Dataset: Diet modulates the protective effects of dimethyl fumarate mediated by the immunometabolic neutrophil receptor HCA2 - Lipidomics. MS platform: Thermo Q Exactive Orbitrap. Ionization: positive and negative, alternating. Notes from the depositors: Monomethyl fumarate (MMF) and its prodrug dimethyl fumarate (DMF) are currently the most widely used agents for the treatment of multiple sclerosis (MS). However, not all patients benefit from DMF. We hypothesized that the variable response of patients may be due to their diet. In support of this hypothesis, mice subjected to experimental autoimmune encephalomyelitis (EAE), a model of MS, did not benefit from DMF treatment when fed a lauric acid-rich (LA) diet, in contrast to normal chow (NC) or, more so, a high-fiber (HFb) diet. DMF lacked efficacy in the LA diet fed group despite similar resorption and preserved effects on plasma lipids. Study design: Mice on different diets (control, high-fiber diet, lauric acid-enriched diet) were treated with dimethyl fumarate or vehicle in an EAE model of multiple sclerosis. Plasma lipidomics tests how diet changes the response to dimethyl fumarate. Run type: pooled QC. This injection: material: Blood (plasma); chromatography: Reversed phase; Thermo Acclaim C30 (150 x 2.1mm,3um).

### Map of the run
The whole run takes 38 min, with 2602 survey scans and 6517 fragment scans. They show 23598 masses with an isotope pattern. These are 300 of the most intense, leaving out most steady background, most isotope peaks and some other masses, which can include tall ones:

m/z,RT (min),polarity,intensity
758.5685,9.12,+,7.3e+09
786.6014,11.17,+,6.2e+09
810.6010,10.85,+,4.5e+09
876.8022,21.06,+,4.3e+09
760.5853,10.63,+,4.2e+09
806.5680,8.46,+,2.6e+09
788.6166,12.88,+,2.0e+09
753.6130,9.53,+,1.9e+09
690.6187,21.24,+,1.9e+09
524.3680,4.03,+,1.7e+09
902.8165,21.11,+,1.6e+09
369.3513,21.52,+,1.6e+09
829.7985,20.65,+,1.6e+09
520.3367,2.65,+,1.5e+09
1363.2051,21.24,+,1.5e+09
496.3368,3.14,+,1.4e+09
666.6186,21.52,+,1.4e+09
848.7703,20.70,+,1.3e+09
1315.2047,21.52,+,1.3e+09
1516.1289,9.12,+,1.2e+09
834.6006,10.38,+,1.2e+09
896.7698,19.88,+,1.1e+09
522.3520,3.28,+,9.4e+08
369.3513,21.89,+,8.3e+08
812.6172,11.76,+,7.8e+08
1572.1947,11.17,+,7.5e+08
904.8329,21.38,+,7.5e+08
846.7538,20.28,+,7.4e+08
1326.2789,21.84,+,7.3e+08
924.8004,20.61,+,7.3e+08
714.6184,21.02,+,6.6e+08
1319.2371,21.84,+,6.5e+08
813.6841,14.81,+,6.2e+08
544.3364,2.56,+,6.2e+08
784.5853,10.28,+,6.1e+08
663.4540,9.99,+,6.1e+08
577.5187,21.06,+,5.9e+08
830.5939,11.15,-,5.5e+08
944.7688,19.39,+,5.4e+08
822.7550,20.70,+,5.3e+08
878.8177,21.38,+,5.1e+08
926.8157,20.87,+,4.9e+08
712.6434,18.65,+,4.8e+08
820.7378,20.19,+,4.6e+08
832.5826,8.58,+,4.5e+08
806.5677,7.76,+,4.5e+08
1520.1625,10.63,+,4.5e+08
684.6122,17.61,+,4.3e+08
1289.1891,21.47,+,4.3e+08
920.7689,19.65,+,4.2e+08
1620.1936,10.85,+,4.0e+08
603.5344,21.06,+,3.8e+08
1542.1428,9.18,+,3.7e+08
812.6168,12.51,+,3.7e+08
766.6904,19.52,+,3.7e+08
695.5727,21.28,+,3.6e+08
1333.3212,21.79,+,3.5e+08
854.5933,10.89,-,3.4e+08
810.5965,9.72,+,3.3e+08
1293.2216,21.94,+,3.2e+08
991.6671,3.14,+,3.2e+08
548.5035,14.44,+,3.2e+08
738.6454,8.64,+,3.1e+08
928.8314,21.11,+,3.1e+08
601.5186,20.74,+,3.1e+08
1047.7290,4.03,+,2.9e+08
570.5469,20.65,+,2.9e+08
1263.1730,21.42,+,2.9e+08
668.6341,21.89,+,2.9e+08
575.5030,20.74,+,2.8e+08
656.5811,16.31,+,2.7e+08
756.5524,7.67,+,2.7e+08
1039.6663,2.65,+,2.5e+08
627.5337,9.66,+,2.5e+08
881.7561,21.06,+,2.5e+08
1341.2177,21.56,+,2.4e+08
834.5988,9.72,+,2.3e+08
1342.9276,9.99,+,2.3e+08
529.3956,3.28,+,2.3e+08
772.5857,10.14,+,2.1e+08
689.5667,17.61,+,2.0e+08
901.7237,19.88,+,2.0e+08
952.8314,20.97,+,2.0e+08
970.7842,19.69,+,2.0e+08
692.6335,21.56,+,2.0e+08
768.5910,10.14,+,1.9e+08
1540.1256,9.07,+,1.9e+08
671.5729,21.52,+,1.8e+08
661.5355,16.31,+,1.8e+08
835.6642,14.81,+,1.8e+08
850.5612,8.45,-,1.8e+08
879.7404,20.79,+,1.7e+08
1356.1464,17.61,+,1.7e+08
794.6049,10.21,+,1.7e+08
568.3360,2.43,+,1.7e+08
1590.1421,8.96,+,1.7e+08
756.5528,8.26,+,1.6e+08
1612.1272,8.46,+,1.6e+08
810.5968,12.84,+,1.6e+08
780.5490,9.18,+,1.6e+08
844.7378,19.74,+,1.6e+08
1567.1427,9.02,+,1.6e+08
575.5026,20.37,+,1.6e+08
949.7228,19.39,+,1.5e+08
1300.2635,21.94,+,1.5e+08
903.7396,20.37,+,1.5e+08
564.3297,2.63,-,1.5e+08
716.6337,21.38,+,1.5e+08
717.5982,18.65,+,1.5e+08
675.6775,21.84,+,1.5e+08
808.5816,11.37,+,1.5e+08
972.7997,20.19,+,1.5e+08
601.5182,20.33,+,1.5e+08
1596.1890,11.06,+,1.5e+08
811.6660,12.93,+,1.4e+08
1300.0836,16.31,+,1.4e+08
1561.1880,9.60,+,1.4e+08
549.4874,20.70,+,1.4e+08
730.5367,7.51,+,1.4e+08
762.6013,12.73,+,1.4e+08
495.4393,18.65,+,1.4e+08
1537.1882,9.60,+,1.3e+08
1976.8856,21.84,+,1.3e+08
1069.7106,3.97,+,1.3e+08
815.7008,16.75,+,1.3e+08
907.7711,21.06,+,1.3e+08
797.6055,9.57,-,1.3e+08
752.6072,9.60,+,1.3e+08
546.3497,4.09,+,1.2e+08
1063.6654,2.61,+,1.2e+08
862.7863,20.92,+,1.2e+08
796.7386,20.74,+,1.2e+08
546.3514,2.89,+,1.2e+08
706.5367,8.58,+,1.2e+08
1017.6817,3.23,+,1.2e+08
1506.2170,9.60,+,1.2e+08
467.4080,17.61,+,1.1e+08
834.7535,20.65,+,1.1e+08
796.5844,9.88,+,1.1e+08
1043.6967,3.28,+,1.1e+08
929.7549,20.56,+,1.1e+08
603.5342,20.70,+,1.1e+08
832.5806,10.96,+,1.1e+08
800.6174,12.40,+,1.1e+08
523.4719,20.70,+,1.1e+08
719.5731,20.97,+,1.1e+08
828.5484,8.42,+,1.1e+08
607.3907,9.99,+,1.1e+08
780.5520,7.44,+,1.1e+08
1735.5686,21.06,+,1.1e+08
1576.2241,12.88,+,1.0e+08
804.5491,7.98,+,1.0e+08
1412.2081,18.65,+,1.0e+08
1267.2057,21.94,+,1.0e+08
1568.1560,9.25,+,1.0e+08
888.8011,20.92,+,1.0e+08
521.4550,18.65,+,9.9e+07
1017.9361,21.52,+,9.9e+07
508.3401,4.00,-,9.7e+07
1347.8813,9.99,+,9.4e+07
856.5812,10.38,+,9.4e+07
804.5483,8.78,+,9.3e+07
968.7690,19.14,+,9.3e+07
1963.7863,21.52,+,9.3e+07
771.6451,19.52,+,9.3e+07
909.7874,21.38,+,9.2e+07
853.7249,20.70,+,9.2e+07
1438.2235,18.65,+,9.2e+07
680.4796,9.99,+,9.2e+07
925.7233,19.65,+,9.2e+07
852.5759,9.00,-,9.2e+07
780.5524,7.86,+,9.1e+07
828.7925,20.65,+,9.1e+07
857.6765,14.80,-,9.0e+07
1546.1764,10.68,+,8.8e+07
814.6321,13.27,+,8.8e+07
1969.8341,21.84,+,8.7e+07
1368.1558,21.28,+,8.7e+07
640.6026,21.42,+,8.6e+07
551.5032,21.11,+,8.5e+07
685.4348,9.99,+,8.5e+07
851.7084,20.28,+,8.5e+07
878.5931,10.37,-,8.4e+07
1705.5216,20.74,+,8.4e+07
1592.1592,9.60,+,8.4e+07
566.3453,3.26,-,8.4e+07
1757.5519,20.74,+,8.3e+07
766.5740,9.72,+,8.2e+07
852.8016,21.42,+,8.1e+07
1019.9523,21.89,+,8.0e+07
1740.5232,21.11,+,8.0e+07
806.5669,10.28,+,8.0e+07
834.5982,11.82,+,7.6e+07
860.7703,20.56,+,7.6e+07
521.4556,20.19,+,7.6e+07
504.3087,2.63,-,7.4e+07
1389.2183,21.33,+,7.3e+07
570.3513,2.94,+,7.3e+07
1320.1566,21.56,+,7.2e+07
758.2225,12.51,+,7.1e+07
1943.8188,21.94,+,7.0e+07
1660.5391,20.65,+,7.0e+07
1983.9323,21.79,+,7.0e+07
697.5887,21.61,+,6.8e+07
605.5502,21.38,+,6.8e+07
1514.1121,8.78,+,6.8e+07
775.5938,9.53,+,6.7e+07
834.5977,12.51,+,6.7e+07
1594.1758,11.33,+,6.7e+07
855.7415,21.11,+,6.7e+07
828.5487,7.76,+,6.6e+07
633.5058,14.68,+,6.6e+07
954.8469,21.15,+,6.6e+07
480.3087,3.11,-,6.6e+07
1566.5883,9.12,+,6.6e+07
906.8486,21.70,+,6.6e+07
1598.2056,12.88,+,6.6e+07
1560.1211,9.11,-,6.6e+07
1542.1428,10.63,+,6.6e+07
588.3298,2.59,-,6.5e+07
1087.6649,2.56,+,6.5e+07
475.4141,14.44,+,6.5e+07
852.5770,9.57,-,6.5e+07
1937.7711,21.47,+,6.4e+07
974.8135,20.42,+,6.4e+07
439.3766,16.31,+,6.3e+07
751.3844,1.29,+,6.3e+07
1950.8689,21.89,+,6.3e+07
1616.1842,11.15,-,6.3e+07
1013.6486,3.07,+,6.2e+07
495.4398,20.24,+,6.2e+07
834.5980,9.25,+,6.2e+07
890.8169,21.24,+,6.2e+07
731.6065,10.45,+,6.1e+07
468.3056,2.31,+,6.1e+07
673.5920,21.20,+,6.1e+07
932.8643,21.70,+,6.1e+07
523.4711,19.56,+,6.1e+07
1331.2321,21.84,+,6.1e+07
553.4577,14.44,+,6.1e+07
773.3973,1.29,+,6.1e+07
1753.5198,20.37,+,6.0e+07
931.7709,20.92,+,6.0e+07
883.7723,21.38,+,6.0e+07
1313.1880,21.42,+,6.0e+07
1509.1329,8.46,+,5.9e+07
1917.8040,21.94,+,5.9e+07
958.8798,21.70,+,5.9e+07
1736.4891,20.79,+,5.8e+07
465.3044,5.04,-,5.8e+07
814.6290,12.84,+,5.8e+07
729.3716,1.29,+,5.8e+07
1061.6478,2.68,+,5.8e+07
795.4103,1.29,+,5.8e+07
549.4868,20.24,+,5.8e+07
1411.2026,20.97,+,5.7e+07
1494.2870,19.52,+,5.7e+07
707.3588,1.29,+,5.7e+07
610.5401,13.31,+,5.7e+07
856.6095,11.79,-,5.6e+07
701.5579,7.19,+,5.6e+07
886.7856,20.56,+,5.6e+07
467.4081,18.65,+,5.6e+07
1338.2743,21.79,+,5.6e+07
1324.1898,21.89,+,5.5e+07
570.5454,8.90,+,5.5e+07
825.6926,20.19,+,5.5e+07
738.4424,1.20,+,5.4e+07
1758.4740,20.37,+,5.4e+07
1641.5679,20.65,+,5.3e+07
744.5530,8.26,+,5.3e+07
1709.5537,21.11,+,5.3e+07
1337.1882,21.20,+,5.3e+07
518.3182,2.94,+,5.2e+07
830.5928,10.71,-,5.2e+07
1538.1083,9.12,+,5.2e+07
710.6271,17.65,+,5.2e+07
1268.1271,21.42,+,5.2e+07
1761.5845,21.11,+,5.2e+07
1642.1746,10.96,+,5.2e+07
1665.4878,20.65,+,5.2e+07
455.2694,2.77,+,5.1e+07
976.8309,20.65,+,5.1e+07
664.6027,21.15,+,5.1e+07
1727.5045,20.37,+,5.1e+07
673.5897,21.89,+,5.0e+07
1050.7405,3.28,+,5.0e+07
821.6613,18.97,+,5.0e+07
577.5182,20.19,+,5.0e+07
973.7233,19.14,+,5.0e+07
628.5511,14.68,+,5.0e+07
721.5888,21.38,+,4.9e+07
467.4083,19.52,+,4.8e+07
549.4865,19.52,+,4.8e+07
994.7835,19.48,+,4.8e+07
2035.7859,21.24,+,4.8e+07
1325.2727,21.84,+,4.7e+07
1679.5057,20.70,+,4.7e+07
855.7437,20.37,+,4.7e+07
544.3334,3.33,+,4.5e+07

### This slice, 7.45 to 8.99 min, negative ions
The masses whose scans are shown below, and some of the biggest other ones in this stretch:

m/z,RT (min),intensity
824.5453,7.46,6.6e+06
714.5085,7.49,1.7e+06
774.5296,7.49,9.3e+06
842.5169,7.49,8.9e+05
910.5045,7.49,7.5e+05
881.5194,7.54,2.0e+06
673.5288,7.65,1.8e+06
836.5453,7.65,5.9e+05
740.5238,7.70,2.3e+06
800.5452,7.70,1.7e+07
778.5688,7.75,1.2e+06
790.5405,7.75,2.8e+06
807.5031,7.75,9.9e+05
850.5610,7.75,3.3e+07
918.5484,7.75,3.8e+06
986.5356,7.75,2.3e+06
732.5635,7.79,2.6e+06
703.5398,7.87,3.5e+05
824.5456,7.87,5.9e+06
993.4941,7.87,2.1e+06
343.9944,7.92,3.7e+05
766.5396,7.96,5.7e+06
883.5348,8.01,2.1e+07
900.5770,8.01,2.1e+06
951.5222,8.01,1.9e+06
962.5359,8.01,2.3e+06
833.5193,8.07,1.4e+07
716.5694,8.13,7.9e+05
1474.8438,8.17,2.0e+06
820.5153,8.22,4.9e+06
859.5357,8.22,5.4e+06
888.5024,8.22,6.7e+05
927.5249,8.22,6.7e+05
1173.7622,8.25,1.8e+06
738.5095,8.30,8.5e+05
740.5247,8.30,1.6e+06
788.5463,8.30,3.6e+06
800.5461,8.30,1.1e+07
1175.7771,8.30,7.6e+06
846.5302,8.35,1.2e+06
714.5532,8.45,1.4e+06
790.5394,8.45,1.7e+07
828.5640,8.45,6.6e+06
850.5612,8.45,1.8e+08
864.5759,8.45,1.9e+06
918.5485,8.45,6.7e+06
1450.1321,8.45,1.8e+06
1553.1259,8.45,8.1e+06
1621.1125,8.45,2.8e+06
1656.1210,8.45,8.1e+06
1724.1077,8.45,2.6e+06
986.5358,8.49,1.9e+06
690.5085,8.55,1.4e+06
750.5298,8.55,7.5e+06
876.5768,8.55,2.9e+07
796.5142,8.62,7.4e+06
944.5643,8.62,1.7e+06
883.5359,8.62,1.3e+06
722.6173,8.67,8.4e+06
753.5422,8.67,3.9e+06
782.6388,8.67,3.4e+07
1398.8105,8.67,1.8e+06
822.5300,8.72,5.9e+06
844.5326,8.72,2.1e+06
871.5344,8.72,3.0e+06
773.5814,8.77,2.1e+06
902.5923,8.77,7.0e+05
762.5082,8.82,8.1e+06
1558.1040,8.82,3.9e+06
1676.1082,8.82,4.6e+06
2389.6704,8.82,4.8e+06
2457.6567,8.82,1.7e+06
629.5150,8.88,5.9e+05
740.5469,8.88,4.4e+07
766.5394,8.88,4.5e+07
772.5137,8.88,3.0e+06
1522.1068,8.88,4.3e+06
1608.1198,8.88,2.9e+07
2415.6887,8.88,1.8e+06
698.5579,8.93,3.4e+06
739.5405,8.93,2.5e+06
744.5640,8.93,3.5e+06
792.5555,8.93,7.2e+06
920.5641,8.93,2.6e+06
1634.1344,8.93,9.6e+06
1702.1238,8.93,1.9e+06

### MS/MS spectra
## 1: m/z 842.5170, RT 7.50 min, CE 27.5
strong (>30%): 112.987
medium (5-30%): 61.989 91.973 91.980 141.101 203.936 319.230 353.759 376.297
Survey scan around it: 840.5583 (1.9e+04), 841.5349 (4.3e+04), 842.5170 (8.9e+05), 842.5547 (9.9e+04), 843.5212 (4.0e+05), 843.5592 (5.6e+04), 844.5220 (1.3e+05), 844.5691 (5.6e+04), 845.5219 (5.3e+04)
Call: The ion is C42H78NNaO12P-. Another ion of the same compound would help confirm this. (p = 0.96).
Assigned peaks:
319.230 = C20H31O3-

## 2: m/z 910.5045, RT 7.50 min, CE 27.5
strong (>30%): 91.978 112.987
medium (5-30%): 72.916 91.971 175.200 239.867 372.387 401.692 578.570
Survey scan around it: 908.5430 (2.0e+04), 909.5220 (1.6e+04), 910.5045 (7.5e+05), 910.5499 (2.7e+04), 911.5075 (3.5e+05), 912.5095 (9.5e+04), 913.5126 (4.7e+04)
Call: Ion formula probably C45H76F3NO12P-. Another ion of the same compound would help confirm this. (p = 0.57).
Assigned peaks:
112.987 = C4HO4-
372.387 = C23H50NO2-

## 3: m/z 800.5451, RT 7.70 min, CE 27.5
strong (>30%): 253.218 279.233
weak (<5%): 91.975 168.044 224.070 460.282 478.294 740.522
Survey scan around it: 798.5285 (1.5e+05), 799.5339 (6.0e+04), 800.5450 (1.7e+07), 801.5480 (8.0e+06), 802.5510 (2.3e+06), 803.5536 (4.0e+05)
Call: [M+HCOO]- of PC 16:1_18:2, C42H78NO8P (rule-based lipid annotation).
Assigned peaks:
253.218 = C16H29O2-
279.233 = C18H31O2-
478.294 = C23H45NO7P-
740.522 = C41H75NO8P- (C2H4O2 lost)

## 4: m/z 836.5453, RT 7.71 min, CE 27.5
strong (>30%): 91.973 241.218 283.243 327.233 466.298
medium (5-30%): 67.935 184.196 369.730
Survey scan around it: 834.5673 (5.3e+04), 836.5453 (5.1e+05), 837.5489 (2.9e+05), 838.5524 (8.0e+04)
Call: Comes out with scan 3, and the two masses fit one molecule, C42H78NO8P, as [M+HCOO]- there and [M-H+CH3COONa]- here. From this scan alone: The ion is C46H79NO10P-. (p = 0.98). Class: Glycerophospholipids.
Assigned peaks:
241.218 = C15H29O2-
283.243 = C21H31-

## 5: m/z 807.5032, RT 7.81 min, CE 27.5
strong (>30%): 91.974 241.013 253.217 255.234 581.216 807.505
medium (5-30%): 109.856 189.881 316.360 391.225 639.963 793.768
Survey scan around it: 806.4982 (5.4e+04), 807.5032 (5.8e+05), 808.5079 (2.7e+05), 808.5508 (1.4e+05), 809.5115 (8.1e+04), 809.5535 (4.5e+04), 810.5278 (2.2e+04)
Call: Lipid: PI 16:0_16:1 (C41H77O13P, [M-H]-).
Assigned peaks:
253.217 = C16H29O2-
255.234 = C16H31O2-
391.225 = C19H36O6P-
807.505 = C41H76O13P- (precursor)

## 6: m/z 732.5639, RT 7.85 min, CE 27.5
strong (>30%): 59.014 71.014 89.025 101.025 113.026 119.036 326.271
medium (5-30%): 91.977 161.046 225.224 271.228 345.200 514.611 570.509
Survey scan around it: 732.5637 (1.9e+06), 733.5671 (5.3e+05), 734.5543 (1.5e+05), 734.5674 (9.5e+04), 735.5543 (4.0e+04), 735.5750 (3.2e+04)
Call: Lipid HexCer 34:0;O4 (C40H79NO10, [M-H]-); chains and positions are not fixed. (p = 0.90).
Assigned peaks:
59.014 = C2H3O2-
71.014 = C3H3O2-
89.025 = C3H5O3-
101.025 = C4H5O3-
113.026 = C5H5O3-
119.036 = C4H7O4-
161.046 = C6H9O5-
225.224 = C15H29O-
271.228 = C16H31O3-
326.271 = C19H36NO3-
570.509 = C34H68NO5-

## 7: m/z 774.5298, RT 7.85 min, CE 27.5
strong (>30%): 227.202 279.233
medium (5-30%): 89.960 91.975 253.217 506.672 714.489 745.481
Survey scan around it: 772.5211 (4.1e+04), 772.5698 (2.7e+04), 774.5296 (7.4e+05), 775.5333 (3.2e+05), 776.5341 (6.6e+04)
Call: Likely formula C40H76NO8P ([M+HCOO]-, ion C41H77NO10P-). (p = 0.92). Class: Glycerophospholipids.
Assigned peaks:
227.202 = C14H27O2-
253.217 = C16H29O2-
279.233 = C18H31O2-

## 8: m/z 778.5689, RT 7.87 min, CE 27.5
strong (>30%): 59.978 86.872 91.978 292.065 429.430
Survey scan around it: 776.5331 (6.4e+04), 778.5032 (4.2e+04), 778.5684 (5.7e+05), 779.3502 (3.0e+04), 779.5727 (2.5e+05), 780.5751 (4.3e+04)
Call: Elutes with scan 6, and the two masses fit one molecule, C40H79NO10, as [M-H]- there and [M+HCOO]- here. So this ion is probably C41H80NO12-.

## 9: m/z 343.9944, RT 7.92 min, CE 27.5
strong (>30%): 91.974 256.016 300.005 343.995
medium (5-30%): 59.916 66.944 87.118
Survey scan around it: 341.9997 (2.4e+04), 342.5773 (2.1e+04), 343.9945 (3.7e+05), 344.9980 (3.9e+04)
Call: Ion formula probably C14H6ClF3NO4-. This scan alone may not settle the call.

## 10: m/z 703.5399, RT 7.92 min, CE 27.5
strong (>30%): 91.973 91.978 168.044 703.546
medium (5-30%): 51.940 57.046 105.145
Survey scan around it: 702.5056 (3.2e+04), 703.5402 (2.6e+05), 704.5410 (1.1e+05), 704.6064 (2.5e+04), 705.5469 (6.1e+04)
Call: Ion formula probably C38H76N2O7P-. Another ion of the same compound would help confirm this. (p = 0.82).
Assigned peaks:
57.046 = C2H5N2-
168.044 = C4H11NO4P-
703.546 = C38H76N2O7P- (precursor)

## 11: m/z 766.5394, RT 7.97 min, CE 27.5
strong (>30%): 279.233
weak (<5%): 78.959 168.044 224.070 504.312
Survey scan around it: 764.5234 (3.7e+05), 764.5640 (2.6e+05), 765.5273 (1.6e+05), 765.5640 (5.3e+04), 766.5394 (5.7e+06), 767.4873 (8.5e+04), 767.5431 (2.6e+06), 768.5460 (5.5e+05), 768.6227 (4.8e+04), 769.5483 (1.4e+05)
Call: Likely formula C43H78NO8P ([M-H]-, ion C43H77NO8P-). (p = 0.99). Class: Glycerophospholipids.
Ranked candidates:
CCCCCC=CCC=CCCCCCCCC(=O)OCC(COP(=O)(O)OCCN(C)C)OC(=O)CCCCCCCC=CCC=CCCCCC as [M-H]-, p=0.20
CCCCCC=CCC=CCCCCCCCC(=O)OCC(OC(=O)CCCCCCCC=CCC=CCCCCC)OP(=O)(O)OCC[N+](C)(C)C as [M-H]-, p=0.04
not listed, p=0.76
Assigned peaks:
279.233 = C18H31O2-

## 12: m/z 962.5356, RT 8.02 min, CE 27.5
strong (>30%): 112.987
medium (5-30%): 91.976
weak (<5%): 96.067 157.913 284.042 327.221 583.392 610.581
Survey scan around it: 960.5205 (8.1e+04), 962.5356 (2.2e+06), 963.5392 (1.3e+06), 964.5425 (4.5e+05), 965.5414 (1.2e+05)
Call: Ion formula probably C49H82NNaO14P-. Another ion of the same compound would help confirm this. (p = 0.69)

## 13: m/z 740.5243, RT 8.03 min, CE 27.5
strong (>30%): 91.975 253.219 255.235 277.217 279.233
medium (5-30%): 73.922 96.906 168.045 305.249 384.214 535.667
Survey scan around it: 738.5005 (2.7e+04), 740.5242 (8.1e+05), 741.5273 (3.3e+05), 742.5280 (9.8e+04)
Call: Likely formula C41H76NO8P ([M-H]-, ion C41H75NO8P-). (p = 0.98). Class: Glycerophospholipids.
Ranked candidates for C41H76NO8P [M-H]-:
CCC=CCC=CCC=CCCCCCCCC(=O)OCC(COP(=O)(O)OCCN(C)C)OC(=O)CCCCCCCCCCCCCCC, p=0.13
CCC=CCC=CCC=CCCCCCCCC(=O)OC(COC(=O)CCCCCCCCCCCCCCC)COP(=O)(O)OCCN(C)C, p=0.06
not listed, p=0.81
Assigned peaks:
168.045 = C11H6NO-
253.219 = C16H29O2-
255.235 = C16H31O2-
277.217 = C18H29O2-
279.233 = C18H31O2-
305.249 = C20H33O2-

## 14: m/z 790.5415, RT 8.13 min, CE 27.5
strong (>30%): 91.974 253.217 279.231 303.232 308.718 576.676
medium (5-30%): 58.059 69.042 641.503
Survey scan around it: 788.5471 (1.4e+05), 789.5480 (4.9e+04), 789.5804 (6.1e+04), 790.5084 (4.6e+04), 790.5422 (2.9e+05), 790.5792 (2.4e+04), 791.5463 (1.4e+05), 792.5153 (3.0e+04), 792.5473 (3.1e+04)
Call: The ion is C45H77NO8P-. This scan alone may not settle the call.

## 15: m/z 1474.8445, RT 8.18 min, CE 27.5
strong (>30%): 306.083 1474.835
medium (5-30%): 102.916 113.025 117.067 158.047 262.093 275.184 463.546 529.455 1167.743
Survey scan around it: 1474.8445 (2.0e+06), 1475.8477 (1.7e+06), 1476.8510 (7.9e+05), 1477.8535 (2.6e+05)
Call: By mass alone: 117.067 C4H9N2O2-, 113.025 C5H5O3-.

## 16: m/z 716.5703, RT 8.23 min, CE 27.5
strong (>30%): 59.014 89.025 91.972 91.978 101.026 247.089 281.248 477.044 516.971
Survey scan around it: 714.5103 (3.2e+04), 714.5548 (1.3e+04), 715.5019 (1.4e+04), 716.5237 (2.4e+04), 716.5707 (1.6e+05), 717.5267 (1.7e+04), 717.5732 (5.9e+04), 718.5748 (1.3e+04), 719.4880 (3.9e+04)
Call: Ion formula probably C40H78NO9-. Some main peaks are unassigned, so the spectrum may be mixed.

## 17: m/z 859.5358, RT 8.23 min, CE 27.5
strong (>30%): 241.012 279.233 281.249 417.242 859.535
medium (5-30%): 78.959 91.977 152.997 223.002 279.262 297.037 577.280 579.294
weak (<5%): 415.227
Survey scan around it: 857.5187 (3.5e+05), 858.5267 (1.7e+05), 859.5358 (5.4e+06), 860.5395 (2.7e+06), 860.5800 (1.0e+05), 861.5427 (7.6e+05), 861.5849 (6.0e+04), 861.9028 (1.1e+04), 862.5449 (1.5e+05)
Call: The fragments point to phosphatidylinositol: PI 18:1_18:2, C45H81O13P, [M-H]-. Double-bond positions are not determined.
Assigned peaks:
78.959 = O3P-
152.997 = C3H6O5P-
223.002 = C6H8O7P-
241.012 = C6H10O8P-
279.233 = C18H31O2-
281.249 = C18H33O2-
577.280 = C27H46O11P-
579.294 = C27H48O11P-
859.535 = C45H80O13P- (precursor)

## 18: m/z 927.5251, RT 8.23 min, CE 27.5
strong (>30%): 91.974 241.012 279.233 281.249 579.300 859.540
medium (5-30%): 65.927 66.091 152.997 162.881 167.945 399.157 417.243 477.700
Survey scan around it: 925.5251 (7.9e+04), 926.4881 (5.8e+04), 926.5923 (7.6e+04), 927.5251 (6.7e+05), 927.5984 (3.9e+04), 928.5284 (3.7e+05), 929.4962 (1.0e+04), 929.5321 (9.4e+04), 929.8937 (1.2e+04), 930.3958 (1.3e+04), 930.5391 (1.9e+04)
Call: Appears at about the same time as scan 17, and the two masses fit one molecule, C45H81O13P, as [M-H]- there and [M-H+HCOONa]- here. The ion is then C46H81NaO15P-.

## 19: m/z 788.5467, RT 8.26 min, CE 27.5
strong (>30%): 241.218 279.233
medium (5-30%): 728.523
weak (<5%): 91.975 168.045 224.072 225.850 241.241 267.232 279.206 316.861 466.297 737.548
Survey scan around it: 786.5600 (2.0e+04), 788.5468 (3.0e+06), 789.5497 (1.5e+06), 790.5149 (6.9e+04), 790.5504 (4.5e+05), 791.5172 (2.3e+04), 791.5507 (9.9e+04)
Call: The fragments point to phosphatidylcholine: PC 15:0_18:2, C41H78NO8P, [M+HCOO]-. Double-bond positions are not determined.
Assigned peaks:
241.218 = C15H29O2-
279.233 = C18H31O2-
728.523 = C40H75NO8P- (C2H4O2 lost)

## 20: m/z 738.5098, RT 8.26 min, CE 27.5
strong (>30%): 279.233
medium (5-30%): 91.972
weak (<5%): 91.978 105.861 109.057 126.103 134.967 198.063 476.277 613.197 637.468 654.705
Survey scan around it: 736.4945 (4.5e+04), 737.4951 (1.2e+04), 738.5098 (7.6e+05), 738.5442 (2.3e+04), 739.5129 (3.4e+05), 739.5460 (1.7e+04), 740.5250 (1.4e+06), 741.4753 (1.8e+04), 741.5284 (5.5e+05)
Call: Likely formula C41H74NO8P ([M-H]-, ion C41H73NO8P-). (p = 0.97). Class: Glycerophospholipids.
Assigned peaks:
279.233 = C18H31O2-

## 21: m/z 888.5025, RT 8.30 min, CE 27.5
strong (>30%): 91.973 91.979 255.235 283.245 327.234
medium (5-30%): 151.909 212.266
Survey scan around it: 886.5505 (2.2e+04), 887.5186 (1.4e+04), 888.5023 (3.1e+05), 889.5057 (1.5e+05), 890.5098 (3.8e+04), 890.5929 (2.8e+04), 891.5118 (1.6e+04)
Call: Ion formula probably C46H76NNaO12P-. (p = 0.71). Class: Glycerophospholipids. Another ion of the same compound would help confirm this.
Assigned peaks:
255.235 = C16H31O2-
283.245 = C21H31-

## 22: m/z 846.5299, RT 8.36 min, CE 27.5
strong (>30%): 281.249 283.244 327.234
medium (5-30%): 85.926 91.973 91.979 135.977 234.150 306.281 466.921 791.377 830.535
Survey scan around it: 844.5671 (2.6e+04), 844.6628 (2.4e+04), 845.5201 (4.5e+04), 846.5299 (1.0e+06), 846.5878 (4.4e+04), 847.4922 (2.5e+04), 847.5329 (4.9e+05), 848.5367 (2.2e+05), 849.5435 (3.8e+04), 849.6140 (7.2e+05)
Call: Probably PC 38:8, C46H76NO8P, as [M+HCOO]-. (p = 0.76).
Assigned peaks:
234.150 = C14H20NO2-
281.249 = C18H33O2-
283.244 = C21H31-
306.281 = C20H36NO-

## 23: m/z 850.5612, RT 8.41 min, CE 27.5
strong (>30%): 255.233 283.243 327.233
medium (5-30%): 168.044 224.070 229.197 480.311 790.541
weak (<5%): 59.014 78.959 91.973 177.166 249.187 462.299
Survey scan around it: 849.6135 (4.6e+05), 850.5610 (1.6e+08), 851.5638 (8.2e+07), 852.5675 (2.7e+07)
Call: [M+HCOO]- of PC 16:0_22:6, C46H80NO8P (rule-based lipid annotation). Double-bond positions are not determined.
Assigned peaks:
168.044 = C4H11NO4P-
224.070 = C7H15NO5P-
229.197 = C17H25-
255.233 = C16H31O2-
283.243 = C21H31-
790.541 = C45H77NO8P- (C2H4O2 lost)

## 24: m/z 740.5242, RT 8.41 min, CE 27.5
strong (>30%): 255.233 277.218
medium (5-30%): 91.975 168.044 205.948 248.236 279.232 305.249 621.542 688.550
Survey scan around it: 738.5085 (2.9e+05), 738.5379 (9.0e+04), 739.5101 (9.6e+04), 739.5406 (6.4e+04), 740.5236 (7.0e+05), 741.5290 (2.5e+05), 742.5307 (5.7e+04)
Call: Likely formula C41H76NO8P ([M-H]-, ion C41H75NO8P-). (p = 0.89). Class: Glycerophospholipids.
Ranked candidates for C41H76NO8P [M-H]-:
CCC=CCC=CCC=CCCCCCCCC(=O)OCC(COP(=O)(O)OCCN(C)C)OC(=O)CCCCCCCCCCCCCCC, p=0.19
CCC=CCC=CCC=CCCCCCCCC(=O)OC(COC(=O)CCCCCCCCCCCCCCC)COP(=O)(O)OCCN(C)C, p=0.18
not listed, p=0.63
Assigned peaks:
168.044 = C4H11NO4P-
255.233 = C16H31O2-
277.218 = C18H29O2-
279.232 = C18H31O2-
305.249 = C20H33O2-
621.542 = C39H74O3P-

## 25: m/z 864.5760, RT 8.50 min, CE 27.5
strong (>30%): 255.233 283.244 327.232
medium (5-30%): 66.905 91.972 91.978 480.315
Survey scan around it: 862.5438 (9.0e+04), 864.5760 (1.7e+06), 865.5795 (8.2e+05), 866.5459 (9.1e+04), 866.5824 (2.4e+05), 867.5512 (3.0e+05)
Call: The ion is C48H83NO10P-. (p = 0.99). Class: Glycerophospholipids.
Assigned peaks:
255.233 = C16H31O2-
283.244 = C21H31-

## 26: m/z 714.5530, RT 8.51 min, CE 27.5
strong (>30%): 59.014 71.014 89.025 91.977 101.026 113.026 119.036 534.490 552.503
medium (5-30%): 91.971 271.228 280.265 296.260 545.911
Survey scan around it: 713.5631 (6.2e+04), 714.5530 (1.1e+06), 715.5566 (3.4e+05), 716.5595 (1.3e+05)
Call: Likely formula C40H77NO9 ([M-H]-, ion C40H76NO9-). (p = 0.99). Class: Sphingolipids.
Assigned peaks:
59.014 = C2H3O2-
71.014 = C3H3O2-
89.025 = C3H5O3-
101.026 = C4H5O3-
119.036 = C4H7O4-
271.228 = C16H31O3-
280.265 = C18H34NO-
296.260 = C18H34NO2-
534.490 = C34H64NO3-
552.503 = C34H66NO4-

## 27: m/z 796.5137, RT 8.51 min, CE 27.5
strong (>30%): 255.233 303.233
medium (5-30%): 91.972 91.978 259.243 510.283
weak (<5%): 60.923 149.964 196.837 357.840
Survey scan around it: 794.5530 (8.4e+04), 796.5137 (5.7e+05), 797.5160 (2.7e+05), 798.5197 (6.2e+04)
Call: Likely formula C43H76NO10P ([M-H]-, ion C43H75NO10P-). (p = 0.74). Class: Glycerophospholipids.
Assigned peaks:
255.233 = C16H31O2-
259.243 = C19H31-
303.233 = C20H31O2-
510.283 = C23H45NO9P-

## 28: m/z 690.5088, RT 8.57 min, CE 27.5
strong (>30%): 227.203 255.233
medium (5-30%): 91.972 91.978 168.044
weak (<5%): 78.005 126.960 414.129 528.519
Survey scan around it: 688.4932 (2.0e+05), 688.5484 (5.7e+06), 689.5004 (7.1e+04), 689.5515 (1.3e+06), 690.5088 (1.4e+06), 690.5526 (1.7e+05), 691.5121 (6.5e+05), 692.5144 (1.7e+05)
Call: Likely formula C37H74NO8P ([M-H]-, ion C37H73NO8P-). (p = 0.86). Class: Glycerophospholipids.
Assigned peaks:
168.044 = C4H11NO4P-
227.203 = C14H27O2-
255.233 = C16H31O2-

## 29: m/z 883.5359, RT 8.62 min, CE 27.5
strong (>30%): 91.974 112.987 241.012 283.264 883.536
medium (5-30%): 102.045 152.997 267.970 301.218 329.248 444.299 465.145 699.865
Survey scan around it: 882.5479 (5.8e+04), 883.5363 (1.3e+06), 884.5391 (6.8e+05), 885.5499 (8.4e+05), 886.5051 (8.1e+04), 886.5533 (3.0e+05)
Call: Lipid: PI 18:0_20:5 (C47H81O13P, [M-H]-).
Assigned peaks:
112.987 = C4HO4-
152.997 = C3H6O5P-
241.012 = C6H10O8P-
283.264 = C18H35O2-
301.218 = C20H29O2-
329.248 = C22H33O2-
883.536 = C47H80O13P- (precursor)

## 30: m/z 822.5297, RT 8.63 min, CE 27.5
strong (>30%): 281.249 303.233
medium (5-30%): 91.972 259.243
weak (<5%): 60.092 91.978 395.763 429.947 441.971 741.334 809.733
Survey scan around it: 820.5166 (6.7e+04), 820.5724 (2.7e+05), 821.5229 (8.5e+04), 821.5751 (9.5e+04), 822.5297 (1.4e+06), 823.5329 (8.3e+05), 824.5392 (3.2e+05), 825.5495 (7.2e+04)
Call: Probably PS 39:5, C45H78NO10P, as [M-H]-. (p = 0.85).
Assigned peaks:
259.243 = C19H31-
281.249 = C18H33O2-
303.233 = C20H31O2-

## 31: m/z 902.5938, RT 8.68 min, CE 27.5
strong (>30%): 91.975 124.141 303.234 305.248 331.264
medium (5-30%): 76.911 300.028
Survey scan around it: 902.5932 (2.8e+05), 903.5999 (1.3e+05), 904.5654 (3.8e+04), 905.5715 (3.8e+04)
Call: Likely formula C50H84NO8P ([M+HCOO]-, ion C51H85NO10P-). (p = 0.89). Class: Glycerophospholipids.
Assigned peaks:
300.028 = C11H11NO7P-
303.234 = C20H31O2-
305.248 = C20H33O2-
331.264 = C22H35O2-

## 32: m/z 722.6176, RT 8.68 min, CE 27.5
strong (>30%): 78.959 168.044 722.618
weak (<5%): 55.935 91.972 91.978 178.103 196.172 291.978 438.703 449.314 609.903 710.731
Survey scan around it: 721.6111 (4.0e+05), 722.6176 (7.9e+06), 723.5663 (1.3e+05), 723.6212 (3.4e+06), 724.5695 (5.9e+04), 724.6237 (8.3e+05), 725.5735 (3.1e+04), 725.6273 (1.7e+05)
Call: Formula candidates: C39H85N3O6P-, score 0.23.

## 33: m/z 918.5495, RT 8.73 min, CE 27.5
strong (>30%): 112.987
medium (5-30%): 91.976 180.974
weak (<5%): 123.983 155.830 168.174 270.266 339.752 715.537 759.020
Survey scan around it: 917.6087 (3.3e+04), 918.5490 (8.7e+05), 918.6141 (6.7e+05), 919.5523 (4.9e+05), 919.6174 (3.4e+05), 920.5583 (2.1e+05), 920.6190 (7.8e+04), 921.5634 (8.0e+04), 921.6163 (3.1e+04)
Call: This mass peaks at the same time as that of scan 23, and together they fit one molecule, C46H80NO8P, as [M+HCOO]- there and [M+HCOO+HCOONa]- here. So this ion is probably C48H82NNaO12P-.

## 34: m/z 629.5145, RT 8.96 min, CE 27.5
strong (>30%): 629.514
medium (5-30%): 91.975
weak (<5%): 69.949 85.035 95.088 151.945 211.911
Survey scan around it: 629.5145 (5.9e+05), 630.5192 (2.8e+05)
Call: Likely inorganic or metal-containing ion. (p = 0.65)

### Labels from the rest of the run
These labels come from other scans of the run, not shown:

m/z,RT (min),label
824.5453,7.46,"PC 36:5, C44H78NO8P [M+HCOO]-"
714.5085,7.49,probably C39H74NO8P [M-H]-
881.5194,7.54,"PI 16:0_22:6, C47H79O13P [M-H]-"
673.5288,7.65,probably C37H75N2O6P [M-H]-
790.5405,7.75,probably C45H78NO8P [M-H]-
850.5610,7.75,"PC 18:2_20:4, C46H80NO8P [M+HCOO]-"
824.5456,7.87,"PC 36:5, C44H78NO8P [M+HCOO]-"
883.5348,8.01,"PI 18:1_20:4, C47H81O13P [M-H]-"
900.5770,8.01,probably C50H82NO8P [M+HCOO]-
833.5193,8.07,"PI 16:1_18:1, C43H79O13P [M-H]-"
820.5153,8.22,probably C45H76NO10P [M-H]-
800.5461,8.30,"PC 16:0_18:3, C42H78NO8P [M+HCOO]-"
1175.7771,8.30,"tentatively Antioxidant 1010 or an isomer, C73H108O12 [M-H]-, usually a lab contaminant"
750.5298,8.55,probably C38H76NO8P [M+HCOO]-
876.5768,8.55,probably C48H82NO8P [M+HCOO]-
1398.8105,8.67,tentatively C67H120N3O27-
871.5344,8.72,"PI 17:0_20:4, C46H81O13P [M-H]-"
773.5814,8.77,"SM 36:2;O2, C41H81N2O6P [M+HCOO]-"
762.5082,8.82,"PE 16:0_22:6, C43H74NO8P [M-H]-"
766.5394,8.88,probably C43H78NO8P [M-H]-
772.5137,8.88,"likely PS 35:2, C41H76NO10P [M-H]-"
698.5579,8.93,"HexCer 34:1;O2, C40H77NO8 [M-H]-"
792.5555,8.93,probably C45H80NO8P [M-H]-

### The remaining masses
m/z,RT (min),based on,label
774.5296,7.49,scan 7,probably C40H76NO8P [M+HCOO]-
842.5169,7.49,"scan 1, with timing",probably [M+HCOO+HCOONa]- of the molecule that gives 774.5296 (C40H76NO8P)
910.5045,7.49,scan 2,tentatively C45H76F3NO12P-
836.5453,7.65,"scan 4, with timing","C46H79NO10P-, though it may just be [M-H+CH3COONa]- of the molecule that gives 800.5452 (PC 16:1_18:2)"
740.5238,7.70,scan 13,probably C41H76NO8P [M-H]-
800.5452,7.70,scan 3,"PC 16:1_18:2, C42H78NO8P [M+HCOO]-"
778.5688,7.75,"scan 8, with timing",probably [M+HCOO]- of the molecule that gives 732.5635 (HexCer 34:0;O4)
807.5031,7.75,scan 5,"PI 16:0_16:1, C41H77O13P [M-H]-"
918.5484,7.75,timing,probably [M+HCOO+HCOONa]- of the molecule that gives 850.5610 (PC 18:2_20:4)
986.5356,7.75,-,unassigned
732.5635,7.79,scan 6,"HexCer 34:0;O4, C40H79NO10 [M-H]-"
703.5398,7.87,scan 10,tentatively C38H76N2O7P-
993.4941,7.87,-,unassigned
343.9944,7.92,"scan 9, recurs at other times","tentatively C14H6ClF3NO4- (perhaps background, or a peak's tail)"
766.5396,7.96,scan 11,probably C43H78NO8P [M-H]-
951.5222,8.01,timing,probably [M-H+HCOONa]- of the molecule that gives 883.5348 (PI 18:1_20:4)
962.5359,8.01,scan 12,tentatively C49H82NNaO14P-
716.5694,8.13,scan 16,tentatively C40H78NO9- (the spectrum may be mixed)
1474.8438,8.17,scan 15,unassigned
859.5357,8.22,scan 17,"PI 18:1_18:2, C45H81O13P [M-H]-"
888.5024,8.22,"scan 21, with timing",probably [M-H+HCOONa]- of the molecule that gives 820.5153 (C45H76NO10P)
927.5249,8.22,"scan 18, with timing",probably [M-H+HCOONa]- of the molecule that gives 859.5357 (PI 18:1_18:2)
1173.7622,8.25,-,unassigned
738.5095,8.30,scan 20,probably C41H74NO8P [M-H]-
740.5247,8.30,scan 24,probably C41H76NO8P [M-H]-
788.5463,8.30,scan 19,"PC 15:0_18:2, C41H78NO8P [M+HCOO]-"
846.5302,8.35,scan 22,"likely PC 38:8, C46H76NO8P [M+HCOO]-"
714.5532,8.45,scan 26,probably C40H77NO9 [M-H]-
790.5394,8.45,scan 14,probably C45H77NO8P-
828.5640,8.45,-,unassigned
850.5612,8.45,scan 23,"PC 16:0_22:6, C46H80NO8P [M+HCOO]-"
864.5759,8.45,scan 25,C48H83NO10P-
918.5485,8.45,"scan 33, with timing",probably [M+HCOO+HCOONa]- of the molecule that gives 850.5612 (PC 16:0_22:6)
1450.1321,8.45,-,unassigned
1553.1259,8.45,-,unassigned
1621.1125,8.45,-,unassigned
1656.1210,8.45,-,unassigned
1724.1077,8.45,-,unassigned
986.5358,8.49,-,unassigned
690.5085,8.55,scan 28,probably C37H74NO8P [M-H]-
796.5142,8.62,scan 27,probably C43H76NO10P [M-H]-
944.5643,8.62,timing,probably [M+HCOO+HCOONa]- of the molecule that gives 876.5768 (C48H82NO8P)
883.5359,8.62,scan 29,"PI 18:0_20:5, C47H81O13P [M-H]-"
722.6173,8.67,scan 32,unassigned
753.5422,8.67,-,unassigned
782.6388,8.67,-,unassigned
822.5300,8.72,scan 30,"likely PS 39:5, C45H78NO10P [M-H]-"
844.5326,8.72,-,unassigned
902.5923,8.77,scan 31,probably C50H84NO8P [M+HCOO]-
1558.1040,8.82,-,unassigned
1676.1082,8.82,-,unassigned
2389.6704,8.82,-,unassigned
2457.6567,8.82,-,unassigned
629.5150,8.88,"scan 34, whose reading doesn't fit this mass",unassigned
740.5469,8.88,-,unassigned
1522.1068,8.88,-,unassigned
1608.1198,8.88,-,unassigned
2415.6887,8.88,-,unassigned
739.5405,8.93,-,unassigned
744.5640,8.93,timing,probably [M+HCOO]- of the molecule that gives 698.5579 (HexCer 34:1;O2)
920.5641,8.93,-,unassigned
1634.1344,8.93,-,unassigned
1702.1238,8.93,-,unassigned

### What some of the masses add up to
- At 7.49 min, 2 masses probably come from one molecule, C40H76NO8P: 774.5296 [M+HCOO]- and 842.5169 [M+HCOO+HCOONa]-.
- At 7.75 min, 2 masses probably come from one molecule, PC 18:2_20:4 (C46H80NO8P): 850.5610 [M+HCOO]- and 918.5484 [M+HCOO+HCOONa]-.
- At 7.79 min, 2 masses probably come from one molecule, HexCer 34:0;O4 (C40H79NO10): 732.5635 [M-H]- and 778.5688 [M+HCOO]-.
- At 8.01 min, 2 masses probably come from one molecule, PI 18:1_20:4 (C47H81O13P): 883.5348 [M-H]- and 951.5222 [M-H+HCOONa]-.
- At 8.22 min, 2 masses probably come from one molecule, PI 18:1_18:2 (C45H81O13P): 859.5357 [M-H]- and 927.5249 [M-H+HCOONa]-.
- At 8.22 min, 2 masses probably come from one molecule, C45H76NO10P: 820.5153 [M-H]- and 888.5024 [M-H+HCOONa]-.
- At 8.45 min, 2 masses probably come from one molecule, PC 16:0_22:6 (C46H80NO8P): 850.5612 [M+HCOO]- and 918.5485 [M+HCOO+HCOONa]-.
- At 8.55 min, 2 masses probably come from one molecule, C48H82NO8P: 876.5768 [M+HCOO]- and 944.5643 [M+HCOO+HCOONa]-.
- At 8.93 min, 2 masses probably come from one molecule, HexCer 34:1;O2 (C40H77NO8): 698.5579 [M-H]- and 744.5640 [M+HCOO]-.